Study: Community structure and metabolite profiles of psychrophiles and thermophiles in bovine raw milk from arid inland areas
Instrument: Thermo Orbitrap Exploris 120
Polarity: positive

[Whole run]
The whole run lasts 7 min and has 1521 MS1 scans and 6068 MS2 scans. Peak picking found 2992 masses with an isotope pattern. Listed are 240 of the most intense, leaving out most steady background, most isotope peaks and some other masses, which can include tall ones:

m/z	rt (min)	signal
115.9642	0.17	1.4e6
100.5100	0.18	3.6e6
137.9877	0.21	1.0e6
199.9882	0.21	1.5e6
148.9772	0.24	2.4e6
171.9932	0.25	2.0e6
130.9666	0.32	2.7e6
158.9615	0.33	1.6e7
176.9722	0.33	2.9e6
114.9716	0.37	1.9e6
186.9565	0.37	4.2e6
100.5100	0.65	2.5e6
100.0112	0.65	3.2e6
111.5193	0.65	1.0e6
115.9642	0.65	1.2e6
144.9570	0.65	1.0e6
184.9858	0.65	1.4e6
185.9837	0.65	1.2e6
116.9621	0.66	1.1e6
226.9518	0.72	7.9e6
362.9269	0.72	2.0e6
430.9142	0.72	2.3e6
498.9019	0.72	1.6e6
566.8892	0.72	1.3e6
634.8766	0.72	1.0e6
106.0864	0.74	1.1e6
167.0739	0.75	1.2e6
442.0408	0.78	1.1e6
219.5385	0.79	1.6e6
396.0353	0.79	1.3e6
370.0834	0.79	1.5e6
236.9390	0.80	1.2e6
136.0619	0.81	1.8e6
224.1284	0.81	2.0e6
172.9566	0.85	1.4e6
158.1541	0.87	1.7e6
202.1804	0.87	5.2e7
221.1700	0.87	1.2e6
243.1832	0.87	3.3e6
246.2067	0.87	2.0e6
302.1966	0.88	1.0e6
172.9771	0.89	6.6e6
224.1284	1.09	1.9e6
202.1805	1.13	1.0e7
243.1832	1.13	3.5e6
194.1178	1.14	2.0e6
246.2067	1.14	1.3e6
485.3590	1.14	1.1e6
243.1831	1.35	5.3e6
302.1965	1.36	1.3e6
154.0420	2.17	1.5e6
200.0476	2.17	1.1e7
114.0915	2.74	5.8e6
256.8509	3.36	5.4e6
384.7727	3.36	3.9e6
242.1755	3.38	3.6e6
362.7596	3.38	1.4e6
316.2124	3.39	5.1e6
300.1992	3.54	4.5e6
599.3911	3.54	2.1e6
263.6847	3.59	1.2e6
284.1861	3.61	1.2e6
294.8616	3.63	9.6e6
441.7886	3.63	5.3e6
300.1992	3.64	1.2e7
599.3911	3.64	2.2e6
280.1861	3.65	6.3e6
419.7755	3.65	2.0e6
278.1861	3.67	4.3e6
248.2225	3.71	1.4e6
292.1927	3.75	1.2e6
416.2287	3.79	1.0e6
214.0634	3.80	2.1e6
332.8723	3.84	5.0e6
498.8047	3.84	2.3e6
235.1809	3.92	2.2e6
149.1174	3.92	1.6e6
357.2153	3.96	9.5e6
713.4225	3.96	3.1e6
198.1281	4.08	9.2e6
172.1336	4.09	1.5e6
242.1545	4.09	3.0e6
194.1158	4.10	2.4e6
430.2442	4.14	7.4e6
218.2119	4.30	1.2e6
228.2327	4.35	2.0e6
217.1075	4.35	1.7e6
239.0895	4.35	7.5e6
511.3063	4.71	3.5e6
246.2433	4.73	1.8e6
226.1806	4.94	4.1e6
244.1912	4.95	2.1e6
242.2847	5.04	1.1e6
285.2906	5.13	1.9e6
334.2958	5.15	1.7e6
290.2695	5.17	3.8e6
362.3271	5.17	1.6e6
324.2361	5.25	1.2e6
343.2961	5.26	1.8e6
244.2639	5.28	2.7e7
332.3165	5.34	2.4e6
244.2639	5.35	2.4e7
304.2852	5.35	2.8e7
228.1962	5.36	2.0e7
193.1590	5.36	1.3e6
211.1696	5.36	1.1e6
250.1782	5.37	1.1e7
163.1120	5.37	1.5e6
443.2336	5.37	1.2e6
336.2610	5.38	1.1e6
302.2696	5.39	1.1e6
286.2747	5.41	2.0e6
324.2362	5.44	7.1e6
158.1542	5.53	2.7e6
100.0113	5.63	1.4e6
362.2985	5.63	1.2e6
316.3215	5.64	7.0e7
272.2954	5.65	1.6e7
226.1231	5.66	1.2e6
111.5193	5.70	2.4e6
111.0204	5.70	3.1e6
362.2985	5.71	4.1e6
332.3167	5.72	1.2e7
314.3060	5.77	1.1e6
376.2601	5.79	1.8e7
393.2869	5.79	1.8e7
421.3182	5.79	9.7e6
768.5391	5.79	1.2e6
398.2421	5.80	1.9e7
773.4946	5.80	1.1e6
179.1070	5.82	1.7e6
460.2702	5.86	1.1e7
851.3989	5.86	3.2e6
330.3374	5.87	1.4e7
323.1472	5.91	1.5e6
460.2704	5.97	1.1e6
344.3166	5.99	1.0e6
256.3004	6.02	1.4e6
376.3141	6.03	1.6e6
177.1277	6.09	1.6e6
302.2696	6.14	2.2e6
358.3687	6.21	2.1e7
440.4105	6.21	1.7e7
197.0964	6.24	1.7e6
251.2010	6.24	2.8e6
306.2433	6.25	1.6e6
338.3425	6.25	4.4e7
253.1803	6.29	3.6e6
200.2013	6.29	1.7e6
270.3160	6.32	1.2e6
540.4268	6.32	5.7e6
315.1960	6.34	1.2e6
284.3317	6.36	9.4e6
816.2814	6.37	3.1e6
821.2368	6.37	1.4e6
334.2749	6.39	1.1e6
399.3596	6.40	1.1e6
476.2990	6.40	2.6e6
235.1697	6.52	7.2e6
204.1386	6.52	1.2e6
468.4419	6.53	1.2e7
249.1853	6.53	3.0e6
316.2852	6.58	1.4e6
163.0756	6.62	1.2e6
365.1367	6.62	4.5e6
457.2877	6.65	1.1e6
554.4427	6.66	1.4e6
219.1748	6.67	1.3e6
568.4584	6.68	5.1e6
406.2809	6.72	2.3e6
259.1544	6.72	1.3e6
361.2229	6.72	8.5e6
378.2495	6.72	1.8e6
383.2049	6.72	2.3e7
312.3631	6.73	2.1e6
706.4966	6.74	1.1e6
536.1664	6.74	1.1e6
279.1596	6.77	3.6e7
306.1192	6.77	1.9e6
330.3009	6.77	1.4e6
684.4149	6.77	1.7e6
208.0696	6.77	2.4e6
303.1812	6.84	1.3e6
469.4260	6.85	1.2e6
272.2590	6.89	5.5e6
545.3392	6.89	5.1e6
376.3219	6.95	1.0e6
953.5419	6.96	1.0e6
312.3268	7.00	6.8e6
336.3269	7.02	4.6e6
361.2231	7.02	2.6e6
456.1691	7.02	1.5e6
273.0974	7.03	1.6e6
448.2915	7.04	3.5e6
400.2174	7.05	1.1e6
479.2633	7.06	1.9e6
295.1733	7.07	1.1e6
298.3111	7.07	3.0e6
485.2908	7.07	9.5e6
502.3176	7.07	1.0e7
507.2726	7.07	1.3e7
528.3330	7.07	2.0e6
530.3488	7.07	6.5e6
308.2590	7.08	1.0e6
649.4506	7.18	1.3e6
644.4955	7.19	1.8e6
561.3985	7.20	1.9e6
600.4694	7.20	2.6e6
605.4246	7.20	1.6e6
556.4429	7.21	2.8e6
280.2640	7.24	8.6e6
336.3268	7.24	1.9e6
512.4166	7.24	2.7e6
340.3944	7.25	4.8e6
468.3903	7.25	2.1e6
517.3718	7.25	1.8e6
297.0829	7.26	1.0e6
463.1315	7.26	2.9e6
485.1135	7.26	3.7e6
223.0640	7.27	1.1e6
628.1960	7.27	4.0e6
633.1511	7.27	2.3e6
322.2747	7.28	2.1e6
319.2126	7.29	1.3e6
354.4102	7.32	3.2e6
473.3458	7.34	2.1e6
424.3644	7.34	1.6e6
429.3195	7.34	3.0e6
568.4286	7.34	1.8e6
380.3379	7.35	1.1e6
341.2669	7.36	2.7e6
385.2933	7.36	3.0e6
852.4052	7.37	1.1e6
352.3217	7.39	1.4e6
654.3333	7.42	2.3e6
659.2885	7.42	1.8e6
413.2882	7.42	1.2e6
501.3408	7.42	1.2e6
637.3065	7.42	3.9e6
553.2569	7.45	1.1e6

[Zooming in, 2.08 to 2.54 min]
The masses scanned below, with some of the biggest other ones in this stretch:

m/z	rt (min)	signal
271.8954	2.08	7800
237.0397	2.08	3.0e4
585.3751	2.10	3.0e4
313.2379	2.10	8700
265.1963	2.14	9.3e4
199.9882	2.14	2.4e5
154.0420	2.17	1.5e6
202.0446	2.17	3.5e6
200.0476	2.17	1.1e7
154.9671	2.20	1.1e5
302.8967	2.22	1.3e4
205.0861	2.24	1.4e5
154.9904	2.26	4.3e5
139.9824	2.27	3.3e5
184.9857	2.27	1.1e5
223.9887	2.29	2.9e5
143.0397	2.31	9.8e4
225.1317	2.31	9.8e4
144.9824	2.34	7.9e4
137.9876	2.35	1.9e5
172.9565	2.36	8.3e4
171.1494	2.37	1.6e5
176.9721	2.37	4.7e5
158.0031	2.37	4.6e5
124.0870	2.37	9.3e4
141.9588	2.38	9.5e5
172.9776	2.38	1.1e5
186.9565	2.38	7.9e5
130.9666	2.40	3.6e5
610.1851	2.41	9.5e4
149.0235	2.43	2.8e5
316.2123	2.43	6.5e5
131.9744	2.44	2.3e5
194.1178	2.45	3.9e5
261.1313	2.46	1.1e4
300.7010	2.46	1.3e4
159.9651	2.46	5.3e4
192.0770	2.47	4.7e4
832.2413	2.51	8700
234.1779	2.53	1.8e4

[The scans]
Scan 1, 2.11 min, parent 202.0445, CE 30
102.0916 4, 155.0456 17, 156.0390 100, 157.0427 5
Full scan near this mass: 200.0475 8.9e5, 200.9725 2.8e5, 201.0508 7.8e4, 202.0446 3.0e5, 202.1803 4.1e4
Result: Ion formula C9H11ClNO2+; adduct and structure open. What was isolated is the M+2 isotope of that ion.

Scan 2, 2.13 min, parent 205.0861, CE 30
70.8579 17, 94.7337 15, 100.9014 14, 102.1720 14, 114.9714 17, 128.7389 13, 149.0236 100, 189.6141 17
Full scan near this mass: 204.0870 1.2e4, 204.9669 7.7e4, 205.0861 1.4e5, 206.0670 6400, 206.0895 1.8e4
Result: Ion formula C12H13O3+; adduct and structure open. Much of the strong signal is not assigned to this ion.

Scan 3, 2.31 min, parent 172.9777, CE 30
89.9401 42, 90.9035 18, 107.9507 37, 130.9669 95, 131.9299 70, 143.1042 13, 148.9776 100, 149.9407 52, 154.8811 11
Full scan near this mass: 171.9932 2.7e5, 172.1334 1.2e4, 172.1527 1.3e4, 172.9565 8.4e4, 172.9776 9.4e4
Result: Likely inorganic or metal-containing ion. The spectrum may be mixed.

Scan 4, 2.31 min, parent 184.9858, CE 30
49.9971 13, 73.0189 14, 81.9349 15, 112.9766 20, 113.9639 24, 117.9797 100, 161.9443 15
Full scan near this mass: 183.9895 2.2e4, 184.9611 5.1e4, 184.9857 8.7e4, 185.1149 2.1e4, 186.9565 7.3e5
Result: Likely inorganic or metal-containing ion. The spectrum may be mixed.

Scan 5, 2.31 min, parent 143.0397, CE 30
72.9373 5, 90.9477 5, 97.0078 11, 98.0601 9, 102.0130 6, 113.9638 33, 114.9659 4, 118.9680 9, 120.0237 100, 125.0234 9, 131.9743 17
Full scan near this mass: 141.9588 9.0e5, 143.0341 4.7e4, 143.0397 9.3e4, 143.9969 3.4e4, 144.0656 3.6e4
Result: By mass alone: 98.0601 C5H8NO+. The spectrum may be mixed.

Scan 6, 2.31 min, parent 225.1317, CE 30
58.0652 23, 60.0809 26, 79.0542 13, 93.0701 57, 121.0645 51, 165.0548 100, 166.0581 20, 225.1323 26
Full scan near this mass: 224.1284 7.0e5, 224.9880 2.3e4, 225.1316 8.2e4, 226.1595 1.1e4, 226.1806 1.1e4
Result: Ion formula C12H18NO3+; adduct and structure open. What was isolated is the M+1 isotope of that ion.

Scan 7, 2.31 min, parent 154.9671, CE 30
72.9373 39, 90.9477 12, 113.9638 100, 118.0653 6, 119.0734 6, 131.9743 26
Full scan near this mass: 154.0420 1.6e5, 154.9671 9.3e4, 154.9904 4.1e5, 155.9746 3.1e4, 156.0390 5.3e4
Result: Likely inorganic or metal-containing ion. The spectrum may be mixed.

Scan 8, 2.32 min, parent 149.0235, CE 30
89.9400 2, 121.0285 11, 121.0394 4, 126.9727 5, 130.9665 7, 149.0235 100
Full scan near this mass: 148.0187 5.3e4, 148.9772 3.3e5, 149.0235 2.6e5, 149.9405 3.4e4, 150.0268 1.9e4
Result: Ion formula C8H5O3+; adduct and structure open. The spectrum may be mixed.

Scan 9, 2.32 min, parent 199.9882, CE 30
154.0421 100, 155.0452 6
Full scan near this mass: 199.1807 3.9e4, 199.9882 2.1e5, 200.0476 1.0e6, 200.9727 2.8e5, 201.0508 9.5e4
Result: Likely iron adduct ion: FeC5H8N2O3+. This scan alone may not settle the call. The spectrum may be mixed.

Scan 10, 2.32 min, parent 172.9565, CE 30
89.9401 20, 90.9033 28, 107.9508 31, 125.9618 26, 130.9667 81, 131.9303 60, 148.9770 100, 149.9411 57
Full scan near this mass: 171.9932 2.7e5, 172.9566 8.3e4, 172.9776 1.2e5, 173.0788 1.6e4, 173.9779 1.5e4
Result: Likely inorganic or metal-containing ion. The spectrum may be mixed.

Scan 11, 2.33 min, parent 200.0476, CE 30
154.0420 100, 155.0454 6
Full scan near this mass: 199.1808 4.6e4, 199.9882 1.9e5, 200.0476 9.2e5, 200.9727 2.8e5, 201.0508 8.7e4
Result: [M+H]+ of C9H10ClNO2, probably Fenclonine, NC(Cc1ccc(Cl)cc1)C(=O)O. Likely class: Carboxylic acids and derivatives.
Candidates for C9H10ClNO2 [M+H]+, with the chance of each: Fenclonine, NC(Cc1ccc(Cl)cc1)C(=O)O (0.86); not listed (0.14)

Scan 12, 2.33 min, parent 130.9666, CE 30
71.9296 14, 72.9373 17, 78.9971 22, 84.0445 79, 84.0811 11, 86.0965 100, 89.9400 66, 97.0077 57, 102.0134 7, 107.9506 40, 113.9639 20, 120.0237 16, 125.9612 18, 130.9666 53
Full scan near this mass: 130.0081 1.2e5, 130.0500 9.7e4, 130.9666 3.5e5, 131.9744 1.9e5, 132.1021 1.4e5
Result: Not annotated.

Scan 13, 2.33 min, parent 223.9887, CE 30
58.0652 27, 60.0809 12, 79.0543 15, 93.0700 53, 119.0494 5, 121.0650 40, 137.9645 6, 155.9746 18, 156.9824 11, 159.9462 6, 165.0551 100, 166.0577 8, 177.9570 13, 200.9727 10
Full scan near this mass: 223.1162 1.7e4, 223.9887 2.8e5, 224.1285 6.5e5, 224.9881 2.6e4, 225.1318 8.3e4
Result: Unknown. The spectrum may be mixed.

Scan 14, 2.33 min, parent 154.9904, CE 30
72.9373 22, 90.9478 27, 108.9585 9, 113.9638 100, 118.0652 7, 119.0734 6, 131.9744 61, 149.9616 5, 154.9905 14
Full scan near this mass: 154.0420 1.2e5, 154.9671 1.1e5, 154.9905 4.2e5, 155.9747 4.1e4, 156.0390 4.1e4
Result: Likely inorganic or metal-containing ion.

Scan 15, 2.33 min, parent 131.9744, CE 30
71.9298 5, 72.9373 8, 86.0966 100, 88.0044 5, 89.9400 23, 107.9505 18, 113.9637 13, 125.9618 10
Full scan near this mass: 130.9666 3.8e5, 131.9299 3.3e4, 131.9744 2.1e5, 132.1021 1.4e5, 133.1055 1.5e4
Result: Likely iron adduct ion: FeC2H6NO2+.

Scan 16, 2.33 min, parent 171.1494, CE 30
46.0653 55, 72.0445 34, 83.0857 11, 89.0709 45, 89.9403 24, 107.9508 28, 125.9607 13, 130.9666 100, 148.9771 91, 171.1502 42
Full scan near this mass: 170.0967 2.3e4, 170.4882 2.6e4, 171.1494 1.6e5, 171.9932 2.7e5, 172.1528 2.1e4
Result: Assigned product ions: 89.0709 C3H9N2O+, 72.0445 C3H6NO+, 46.0653 C2H8N+. Ion formula probably C9H19N2O+. Much of the strong signal is not assigned to this ion.

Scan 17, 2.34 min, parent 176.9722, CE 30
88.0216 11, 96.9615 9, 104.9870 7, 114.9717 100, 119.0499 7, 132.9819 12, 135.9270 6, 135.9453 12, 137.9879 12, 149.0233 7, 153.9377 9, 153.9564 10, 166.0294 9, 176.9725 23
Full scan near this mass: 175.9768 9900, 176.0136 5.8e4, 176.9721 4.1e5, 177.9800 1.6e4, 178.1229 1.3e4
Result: Likely inorganic or metal-containing ion.

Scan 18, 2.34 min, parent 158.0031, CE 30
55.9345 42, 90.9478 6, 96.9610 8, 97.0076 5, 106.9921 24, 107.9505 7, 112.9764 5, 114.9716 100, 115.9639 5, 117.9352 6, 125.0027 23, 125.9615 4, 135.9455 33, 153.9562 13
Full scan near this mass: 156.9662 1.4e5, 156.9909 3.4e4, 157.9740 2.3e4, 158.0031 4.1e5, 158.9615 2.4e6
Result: Likely inorganic or metal-containing ion.

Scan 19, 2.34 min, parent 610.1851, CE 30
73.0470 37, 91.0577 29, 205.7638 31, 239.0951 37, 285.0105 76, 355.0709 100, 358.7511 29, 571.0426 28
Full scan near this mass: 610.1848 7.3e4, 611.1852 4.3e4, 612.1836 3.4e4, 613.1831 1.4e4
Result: Likely siloxane background ion.

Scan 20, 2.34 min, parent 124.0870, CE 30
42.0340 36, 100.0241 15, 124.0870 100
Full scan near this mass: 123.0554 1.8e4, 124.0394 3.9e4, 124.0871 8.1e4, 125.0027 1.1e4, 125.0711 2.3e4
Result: Ion formula C6H10N3+; adduct and structure open. This scan alone may not settle the call.

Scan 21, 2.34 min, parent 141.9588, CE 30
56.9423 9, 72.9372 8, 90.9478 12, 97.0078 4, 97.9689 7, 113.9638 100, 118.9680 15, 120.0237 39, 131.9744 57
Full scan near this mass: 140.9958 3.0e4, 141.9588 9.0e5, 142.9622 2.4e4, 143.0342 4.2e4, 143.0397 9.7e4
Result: Likely inorganic or metal-containing ion.

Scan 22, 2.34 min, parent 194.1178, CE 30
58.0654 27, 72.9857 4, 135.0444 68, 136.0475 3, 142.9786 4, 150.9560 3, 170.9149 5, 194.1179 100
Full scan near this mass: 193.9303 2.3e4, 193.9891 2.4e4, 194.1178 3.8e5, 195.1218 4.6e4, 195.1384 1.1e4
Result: Peaks explained: 135.0444 C8H7O2+, 58.0654 C3H8N+. Ion formula probably C11H16NO2+.
Candidates, with the chance of each: (3-carboxyphenyl)methyl-trimethylazanium, C[N+](C)(C)Cc1cccc(C(=O)O)c1 as [M]+ (0.23); (4-carboxyphenyl)methyl-trimethylazanium, C[N+](C)(C)Cc1ccc(C(=O)O)cc1 as [M]+ (0.10); 1,3-Benzodioxolylbutanamine, CCC(N)Cc1ccc2c(c1)OCO2 as [M+H]+ (0.06); not listed (0.61)

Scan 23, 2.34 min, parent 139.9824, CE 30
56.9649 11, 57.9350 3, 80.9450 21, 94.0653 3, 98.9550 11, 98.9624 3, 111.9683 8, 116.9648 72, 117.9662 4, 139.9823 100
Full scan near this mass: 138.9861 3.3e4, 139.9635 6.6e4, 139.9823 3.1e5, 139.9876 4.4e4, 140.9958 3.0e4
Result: Likely inorganic or metal-containing ion.

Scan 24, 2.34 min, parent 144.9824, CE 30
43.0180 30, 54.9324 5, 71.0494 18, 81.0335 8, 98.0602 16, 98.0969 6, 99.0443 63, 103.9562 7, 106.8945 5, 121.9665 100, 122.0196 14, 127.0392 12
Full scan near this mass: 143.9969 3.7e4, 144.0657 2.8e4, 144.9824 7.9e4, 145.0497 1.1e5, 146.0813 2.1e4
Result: Likely inorganic or metal-containing ion. This scan alone may not settle the call. The spectrum may be mixed.

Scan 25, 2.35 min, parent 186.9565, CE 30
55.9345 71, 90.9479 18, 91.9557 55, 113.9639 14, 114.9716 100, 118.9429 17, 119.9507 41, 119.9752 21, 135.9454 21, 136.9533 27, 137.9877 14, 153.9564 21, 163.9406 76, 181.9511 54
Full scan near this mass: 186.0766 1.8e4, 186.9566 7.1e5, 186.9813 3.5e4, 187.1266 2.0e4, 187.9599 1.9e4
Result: Likely inorganic or metal-containing ion.

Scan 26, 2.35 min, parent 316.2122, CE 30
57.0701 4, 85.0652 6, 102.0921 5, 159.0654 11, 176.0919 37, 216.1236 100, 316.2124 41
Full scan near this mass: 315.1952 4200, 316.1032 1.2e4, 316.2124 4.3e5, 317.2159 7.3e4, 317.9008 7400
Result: Fragment formulas: 216.1236 C10H18NO4+, 176.0919 C7H14NO4+, 159.0654 C7H11O4+, 85.0652 C5H9O+. [M+H]+ of C16H29NO5; best candidate, uncertain: COC(=O)CCC(=O)OCCN1C(C)(C)CC(O)CC1(C)C.
Candidates for C16H29NO5 [M+H]+, with the chance of each: COC(=O)CCC(=O)OCCN1C(C)(C)CC(O)CC1(C)C (0.64); C=C(CC(=O)OC)OOCCN1C(C)(C)CC(O)CC1(C)C (0.06); COC(=O)CCC(=O)OCCN1C(C)(C)CCC(O)C1(C)C (0.03); not listed (0.27)

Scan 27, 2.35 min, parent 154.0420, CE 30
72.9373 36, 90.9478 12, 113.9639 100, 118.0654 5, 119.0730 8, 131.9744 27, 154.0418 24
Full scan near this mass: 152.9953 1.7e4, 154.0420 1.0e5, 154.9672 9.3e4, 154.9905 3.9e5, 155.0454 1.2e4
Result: Comes out with scan 11, which has this ion among its fragments, so it may be a piece formed before the scan. From this scan alone: Ion formula C8H9ClN+; adduct and structure open. This scan alone may not settle the call. Much of the strong signal is not assigned to this ion.

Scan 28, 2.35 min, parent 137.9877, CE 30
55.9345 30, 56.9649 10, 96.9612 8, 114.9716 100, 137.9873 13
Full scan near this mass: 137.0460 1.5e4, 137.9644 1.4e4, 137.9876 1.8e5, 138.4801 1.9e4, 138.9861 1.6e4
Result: Likely inorganic or metal-containing ion.

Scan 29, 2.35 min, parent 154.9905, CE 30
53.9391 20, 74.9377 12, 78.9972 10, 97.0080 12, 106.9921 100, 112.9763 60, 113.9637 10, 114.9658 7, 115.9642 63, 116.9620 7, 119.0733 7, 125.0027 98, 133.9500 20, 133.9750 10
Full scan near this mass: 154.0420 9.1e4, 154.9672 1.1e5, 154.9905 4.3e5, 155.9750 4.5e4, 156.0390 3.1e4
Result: Likely inorganic or metal-containing ion.

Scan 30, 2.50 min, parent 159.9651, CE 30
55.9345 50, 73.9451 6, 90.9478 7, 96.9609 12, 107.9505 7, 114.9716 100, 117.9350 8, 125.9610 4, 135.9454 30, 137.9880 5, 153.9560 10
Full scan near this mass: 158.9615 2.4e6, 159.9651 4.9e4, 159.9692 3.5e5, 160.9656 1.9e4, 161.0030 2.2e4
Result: Likely inorganic or metal-containing ion. The spectrum may be mixed.

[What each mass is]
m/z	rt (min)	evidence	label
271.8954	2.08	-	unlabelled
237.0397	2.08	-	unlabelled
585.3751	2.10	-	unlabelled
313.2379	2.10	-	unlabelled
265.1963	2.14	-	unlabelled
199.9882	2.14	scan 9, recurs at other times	probably an iron adduct ion (perhaps background, or a peak's tail)
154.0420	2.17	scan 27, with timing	C8H9ClN+, probably an in-source fragment of the molecule that gives 200.0476 (likely Fenclonine), often an added standard
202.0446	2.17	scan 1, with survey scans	probably an isotope peak of 200.0476
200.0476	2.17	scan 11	likely Fenclonine, C9H10ClNO2 [M+H]+, often an added standard
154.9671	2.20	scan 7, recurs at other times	probably an inorganic or metal-containing ion (perhaps background, or a peak's tail)
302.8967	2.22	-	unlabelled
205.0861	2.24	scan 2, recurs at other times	probably C12H13O3+ (the spectrum may be mixed) (perhaps background, or a peak's tail)
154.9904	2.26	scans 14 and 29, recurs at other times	probably an inorganic or metal-containing ion (perhaps background, or a peak's tail)
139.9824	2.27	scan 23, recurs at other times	probably an inorganic or metal-containing ion (perhaps background, or a peak's tail)
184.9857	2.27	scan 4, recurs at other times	probably an inorganic or metal-containing ion (perhaps background, or a peak's tail)
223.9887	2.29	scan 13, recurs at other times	unlabelled (perhaps background, or a peak's tail)
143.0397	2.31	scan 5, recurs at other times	unlabelled (perhaps background, or a peak's tail)
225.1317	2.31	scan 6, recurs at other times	perhaps an isotope peak of C12H18NO3+ (perhaps background, or a peak's tail)
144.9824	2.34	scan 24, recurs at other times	probably an inorganic or metal-containing ion (perhaps background, or a peak's tail)
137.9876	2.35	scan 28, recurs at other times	probably an inorganic or metal-containing ion (perhaps background, or a peak's tail)
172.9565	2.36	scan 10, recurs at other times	probably an inorganic or metal-containing ion (perhaps background, or a peak's tail)
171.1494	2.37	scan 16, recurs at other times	tentatively C9H19N2O+ (the spectrum may be mixed) (perhaps background, or a peak's tail)
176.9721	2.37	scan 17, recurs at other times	probably an inorganic or metal-containing ion (perhaps background, or a peak's tail)
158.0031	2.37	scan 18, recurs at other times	probably an inorganic or metal-containing ion (perhaps background, or a peak's tail)
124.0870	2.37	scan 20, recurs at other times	probably C6H10N3+ (perhaps background, or a peak's tail)
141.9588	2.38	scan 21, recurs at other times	probably an inorganic or metal-containing ion (perhaps background, or a peak's tail)
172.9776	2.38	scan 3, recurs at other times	probably an inorganic or metal-containing ion (perhaps background, or a peak's tail)
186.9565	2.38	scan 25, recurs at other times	probably an inorganic or metal-containing ion (perhaps background, or a peak's tail)
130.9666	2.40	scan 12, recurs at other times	unlabelled (perhaps background, or a peak's tail)
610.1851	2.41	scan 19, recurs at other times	probably a siloxane background ion (perhaps background, or a peak's tail)
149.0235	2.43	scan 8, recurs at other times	probably C8H5O3+ (the spectrum may be mixed) (perhaps background, or a peak's tail)
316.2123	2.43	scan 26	tentatively COC(=O)CCC(=O)OCCN1C(C)(C)CC(O)CC1(C)C, C16H29NO5 [M+H]+, usually a lab contaminant
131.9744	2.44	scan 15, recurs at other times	probably an iron adduct ion (perhaps background, or a peak's tail)
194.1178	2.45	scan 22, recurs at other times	tentatively C11H16NO2+ (perhaps background, or a peak's tail)
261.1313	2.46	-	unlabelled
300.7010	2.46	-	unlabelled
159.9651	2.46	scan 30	probably an inorganic or metal-containing ion
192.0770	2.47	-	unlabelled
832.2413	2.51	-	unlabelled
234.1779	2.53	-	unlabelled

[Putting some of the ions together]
- At 2.17 min, 2 masses probably come from one molecule, likely Fenclonine (C9H10ClNO2), often an added standard: 200.0476 [M+H]+ and 154.0420 fragment.